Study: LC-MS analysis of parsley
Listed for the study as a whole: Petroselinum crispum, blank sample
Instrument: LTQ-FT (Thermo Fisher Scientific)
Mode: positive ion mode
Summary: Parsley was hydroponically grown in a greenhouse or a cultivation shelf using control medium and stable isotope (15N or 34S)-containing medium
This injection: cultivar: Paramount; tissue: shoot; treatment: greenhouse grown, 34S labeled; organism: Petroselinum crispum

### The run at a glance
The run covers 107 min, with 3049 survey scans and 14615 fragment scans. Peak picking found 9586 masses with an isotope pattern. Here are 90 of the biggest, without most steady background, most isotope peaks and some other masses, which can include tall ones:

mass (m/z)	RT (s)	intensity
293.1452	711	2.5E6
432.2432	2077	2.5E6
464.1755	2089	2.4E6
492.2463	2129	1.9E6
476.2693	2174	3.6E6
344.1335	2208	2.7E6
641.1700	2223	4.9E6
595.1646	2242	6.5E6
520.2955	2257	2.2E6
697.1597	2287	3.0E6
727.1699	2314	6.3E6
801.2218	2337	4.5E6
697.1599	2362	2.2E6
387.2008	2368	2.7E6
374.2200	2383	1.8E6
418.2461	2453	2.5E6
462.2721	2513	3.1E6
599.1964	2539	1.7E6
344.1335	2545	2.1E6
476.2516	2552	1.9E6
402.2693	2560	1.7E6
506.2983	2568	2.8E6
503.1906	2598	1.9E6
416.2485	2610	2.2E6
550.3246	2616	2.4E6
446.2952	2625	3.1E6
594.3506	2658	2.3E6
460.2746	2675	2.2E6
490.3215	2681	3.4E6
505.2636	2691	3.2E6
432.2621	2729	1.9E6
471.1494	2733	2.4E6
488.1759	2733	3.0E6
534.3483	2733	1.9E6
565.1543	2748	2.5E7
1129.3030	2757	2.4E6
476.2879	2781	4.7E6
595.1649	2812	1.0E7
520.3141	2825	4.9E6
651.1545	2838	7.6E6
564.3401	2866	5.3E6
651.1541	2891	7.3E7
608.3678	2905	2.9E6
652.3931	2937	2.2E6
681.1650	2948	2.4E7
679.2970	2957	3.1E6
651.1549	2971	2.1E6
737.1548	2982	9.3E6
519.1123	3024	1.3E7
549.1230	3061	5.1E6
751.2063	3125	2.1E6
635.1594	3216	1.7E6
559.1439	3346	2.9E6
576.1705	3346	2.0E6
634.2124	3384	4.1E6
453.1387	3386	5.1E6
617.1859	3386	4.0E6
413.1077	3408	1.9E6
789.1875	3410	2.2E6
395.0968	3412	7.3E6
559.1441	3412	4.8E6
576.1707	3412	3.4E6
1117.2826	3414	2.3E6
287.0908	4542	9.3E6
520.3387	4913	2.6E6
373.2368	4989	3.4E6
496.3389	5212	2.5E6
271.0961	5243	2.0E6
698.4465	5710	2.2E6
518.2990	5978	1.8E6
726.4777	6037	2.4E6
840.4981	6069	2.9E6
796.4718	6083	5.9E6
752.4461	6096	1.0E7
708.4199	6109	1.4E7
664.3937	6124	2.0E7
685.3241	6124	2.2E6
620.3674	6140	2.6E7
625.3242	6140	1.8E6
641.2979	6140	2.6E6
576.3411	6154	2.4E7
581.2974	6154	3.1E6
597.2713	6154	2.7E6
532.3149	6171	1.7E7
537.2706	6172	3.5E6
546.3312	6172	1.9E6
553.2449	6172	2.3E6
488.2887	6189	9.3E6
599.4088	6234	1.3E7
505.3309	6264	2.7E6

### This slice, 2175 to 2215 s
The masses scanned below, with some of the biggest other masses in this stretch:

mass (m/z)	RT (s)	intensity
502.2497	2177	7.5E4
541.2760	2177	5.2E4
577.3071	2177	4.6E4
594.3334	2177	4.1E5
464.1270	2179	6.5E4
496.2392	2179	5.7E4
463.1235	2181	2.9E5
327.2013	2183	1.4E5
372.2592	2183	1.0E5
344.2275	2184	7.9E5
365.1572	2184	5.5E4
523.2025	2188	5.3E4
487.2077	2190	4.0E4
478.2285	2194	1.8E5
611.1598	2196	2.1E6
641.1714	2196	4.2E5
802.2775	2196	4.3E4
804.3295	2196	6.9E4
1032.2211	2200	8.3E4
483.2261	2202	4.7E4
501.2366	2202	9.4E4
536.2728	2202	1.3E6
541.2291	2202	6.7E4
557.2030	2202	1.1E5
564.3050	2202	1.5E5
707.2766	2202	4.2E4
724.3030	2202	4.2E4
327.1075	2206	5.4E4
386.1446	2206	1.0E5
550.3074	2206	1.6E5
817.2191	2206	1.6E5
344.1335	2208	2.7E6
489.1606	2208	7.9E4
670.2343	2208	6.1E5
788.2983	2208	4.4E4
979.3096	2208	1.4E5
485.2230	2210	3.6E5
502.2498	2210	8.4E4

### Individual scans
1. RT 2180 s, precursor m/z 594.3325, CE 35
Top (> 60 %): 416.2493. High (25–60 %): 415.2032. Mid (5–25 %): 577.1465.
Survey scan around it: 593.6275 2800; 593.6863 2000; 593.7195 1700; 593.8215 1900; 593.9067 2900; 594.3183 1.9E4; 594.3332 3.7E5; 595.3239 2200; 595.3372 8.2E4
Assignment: Formula candidates: C28H54NO8P2+ 0.40. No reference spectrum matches.

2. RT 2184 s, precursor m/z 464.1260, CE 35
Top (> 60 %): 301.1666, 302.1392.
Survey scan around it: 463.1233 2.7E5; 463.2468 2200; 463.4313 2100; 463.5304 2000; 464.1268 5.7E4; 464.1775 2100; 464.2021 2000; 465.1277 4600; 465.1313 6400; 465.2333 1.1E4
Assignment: Best ion formula, uncertain: C22H23O11+. The selected precursor is its M+1 isotope peak.

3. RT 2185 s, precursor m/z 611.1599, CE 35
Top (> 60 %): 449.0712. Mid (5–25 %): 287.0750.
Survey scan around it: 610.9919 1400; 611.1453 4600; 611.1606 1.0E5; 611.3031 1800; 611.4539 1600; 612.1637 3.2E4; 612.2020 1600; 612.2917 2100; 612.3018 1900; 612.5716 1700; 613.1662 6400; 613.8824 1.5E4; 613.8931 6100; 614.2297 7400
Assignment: Ion formula C27H31O16+; adduct and structure open. This scan alone may not settle the call. Confidence 0.97.
Annotated peaks: m/z 449.0712 C20H17O12+ | m/z 287.0750 C12H15O8+

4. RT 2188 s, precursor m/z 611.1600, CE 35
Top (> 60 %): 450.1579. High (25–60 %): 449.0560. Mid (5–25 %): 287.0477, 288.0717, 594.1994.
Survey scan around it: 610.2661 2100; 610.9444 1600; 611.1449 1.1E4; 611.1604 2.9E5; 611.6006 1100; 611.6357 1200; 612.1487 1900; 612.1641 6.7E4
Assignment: Ion formula C27H31O16+; adduct and structure open. This scan alone may not settle the call. Some main peaks are unassigned, so the spectrum may be mixed.

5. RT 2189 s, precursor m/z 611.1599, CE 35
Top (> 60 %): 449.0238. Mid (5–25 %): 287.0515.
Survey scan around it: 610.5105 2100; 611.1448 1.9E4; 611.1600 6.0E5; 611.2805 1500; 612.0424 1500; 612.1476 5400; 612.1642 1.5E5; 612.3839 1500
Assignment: Ion formula C27H31O16+; adduct and structure open. This scan alone may not settle the call.

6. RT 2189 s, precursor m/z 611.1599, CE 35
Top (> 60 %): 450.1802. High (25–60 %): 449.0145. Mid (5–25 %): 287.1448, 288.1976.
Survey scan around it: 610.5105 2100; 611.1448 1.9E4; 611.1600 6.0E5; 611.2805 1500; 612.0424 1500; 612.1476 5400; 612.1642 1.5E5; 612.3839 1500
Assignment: Ion formula C27H31O16+; adduct and structure open. This scan alone may not settle the call. Some main peaks are unassigned, so the spectrum may be mixed.

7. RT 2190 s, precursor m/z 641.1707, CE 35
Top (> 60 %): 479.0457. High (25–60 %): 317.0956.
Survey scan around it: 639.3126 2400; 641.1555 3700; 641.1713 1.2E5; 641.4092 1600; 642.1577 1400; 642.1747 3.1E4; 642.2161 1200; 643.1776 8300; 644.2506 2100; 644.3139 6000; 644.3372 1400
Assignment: Best ion formula, uncertain: C28H33O17+. Confidence 0.66.
Annotated peaks: m/z 479.0457 C20H15O14+ | m/z 317.0956 C24H13O+

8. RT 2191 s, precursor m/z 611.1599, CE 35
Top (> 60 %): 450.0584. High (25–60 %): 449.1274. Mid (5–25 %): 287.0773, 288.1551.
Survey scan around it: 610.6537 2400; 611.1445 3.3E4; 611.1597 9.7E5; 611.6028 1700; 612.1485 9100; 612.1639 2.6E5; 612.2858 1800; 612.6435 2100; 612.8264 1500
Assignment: Ion formula C27H31O16+; adduct and structure open. This scan alone may not settle the call. Some main peaks are unassigned, so the spectrum may be mixed.

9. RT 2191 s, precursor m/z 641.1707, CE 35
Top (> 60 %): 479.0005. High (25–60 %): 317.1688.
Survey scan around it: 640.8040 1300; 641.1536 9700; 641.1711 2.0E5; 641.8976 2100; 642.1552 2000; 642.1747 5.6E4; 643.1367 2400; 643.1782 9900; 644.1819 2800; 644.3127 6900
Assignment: Ion formula C28H33O17+; adduct and structure open. This scan alone may not settle the call. Some main peaks are unassigned, so the spectrum may be mixed.

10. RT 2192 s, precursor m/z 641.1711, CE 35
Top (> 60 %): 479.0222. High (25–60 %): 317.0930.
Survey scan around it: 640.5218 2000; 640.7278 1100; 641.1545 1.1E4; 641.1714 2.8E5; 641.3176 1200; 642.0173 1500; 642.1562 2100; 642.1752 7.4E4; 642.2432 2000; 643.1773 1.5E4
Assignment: Best ion formula, uncertain: C28H33O17+. This scan alone may not settle the call. Some main peaks are unassigned, so the spectrum may be mixed.

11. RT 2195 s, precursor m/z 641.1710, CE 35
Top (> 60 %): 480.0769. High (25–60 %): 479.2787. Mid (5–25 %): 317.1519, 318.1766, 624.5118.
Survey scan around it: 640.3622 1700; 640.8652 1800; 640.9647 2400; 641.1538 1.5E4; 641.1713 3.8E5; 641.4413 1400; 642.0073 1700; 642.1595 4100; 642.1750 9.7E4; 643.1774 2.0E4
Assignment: Isorhamnetin-3,7-di-O-glucoside, COc1cc(-c2oc3cc(OC4OC(CO)C(O)C(O)C4O)cc(O)c3c(=O)c2OC2OC(CO)C(O)C(O)C2O)ccc1O or a close isomer (C28H32O17, [M+H]+). This scan alone may not settle the call. Confidence 0.93.
Annotated peaks: m/z 480.0769 C17H20O16+•

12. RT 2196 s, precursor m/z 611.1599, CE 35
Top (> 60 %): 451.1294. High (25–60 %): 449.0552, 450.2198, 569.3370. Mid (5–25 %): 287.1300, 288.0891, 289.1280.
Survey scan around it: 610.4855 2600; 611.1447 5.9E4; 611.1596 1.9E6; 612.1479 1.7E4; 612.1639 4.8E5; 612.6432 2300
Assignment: Ion formula C27H31O16+; adduct and structure open.

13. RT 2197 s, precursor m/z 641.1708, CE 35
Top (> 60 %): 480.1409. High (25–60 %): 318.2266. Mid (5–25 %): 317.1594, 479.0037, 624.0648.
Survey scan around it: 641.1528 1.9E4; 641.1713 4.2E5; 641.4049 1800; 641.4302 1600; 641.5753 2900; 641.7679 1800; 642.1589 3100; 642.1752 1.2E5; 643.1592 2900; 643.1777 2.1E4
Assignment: Best ion formula, uncertain: C28H33O17+. This scan alone may not settle the call. Confidence 0.89.
Annotated peaks: m/z 480.1409 C26H24O9+• | m/z 317.1594 C15H25O7+
Ranked candidates: Petunidin 3,5-O-diglucoside, COc1cc(-c2[o+]c3cc(O)cc(OC4OC(CO)C(O)C(O)C4O)c3cc2OC2OC(CO)C(O)C(O)C2O)cc(O)c1O as [M]+: 13% | COc1c(-c2ccc(OC3OC(CO)C(O)C(O)C3O)c(O)c2)oc2cc(OC3OC(CO)C(O)C(O)C3O)cc(O)c2c1=O as [M+H]+: 11% | COc1cc(-c2oc3cc(O)cc(O)c3c(=O)c2OC2OC(CO)C(O)C(O)C2O)ccc1OC1OC(O)C(O)C(O)C1CO as [M+H]+: 4% | COc1cc(-c2[o+]c3cc(OC4OC(CO)C(O)C(O)C4O)cc(O)c3cc2OC2OC(CO)C(O)C(O)C2O)cc(O)c1O as [M]+: 3% | something else: 69%

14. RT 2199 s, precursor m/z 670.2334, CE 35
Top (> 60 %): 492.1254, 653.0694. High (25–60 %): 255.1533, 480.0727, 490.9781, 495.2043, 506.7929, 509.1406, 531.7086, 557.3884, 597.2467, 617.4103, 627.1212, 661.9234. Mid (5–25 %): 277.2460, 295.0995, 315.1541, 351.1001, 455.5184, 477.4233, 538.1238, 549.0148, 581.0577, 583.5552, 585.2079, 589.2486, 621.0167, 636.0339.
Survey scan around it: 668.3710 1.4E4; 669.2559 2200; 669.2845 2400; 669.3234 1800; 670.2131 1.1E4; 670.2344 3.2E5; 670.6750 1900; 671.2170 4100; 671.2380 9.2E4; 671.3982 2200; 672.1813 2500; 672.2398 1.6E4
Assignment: Ion formula C30H40NO16+; adduct and structure open. This ion alone may not settle the call. Some main peaks are unassigned, so the spectrum may be mixed.

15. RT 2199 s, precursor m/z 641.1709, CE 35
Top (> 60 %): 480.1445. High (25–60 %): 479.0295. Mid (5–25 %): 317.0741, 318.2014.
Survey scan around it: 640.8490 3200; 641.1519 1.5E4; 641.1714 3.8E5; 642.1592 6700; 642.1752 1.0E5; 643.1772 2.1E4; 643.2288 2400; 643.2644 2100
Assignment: Best ion formula, uncertain: C28H33O17+. This scan alone may not settle the call.

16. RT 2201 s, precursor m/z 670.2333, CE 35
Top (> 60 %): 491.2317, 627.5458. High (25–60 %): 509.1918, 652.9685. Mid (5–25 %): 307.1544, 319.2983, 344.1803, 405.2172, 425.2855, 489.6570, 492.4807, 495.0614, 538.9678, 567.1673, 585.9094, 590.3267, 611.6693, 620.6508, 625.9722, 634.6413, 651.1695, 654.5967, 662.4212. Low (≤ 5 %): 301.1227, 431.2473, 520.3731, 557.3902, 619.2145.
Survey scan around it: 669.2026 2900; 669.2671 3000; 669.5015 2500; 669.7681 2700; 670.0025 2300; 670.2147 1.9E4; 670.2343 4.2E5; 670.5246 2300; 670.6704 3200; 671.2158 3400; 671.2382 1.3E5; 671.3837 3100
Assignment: Ion formula C30H40NO16+; adduct and structure open. This ion alone may not settle the call. Some main peaks are unassigned, so the spectrum may be mixed.

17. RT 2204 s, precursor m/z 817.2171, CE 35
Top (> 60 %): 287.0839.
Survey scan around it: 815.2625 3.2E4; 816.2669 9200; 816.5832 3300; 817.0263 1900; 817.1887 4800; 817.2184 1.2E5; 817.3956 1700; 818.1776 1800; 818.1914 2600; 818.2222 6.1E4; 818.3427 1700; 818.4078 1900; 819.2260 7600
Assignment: Best ion formula, uncertain: C38H41O20+. This scan alone may not settle the call.

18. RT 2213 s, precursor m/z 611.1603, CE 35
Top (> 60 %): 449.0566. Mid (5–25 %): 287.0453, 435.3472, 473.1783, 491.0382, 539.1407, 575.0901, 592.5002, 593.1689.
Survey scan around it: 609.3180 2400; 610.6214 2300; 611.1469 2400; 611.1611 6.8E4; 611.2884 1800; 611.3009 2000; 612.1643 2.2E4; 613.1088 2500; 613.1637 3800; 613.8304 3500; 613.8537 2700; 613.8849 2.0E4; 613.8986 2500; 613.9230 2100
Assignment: Best ion formula, uncertain: C27H31O16+.

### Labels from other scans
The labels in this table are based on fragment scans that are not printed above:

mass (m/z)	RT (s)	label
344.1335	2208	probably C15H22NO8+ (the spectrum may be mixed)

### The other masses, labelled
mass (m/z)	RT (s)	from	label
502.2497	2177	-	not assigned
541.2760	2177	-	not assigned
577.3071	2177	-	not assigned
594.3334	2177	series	probably an ethoxylated polymer, one of a series with steps of C2H4O
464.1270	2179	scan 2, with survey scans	probably an isotope peak of 463.1235
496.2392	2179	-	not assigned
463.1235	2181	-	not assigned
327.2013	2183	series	probably an ethoxylated polymer, one of a series with steps of C2H4O
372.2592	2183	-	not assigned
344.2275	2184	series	probably an ethoxylated polymer, one of a series with steps of C2H4O
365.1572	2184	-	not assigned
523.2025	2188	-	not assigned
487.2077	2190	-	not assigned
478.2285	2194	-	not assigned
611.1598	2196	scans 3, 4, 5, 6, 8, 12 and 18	probably C27H31O16+
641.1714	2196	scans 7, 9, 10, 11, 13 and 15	likely Isorhamnetin-3,7-di-O-glucoside or an isomer, C28H32O17 [M+H]+
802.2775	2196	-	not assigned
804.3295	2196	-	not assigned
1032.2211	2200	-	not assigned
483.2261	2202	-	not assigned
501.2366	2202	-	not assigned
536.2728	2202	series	probably an ethoxylated polymer, one of a series with steps of C2H4O
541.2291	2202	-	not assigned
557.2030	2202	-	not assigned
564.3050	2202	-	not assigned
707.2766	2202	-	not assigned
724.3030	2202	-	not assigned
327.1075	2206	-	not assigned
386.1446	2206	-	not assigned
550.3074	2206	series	probably an ethoxylated polymer, one of a series with steps of C2H4O
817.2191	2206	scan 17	tentatively C38H41O20+
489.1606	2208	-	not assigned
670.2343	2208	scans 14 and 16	probably C30H40NO16+ (the spectrum may be mixed)
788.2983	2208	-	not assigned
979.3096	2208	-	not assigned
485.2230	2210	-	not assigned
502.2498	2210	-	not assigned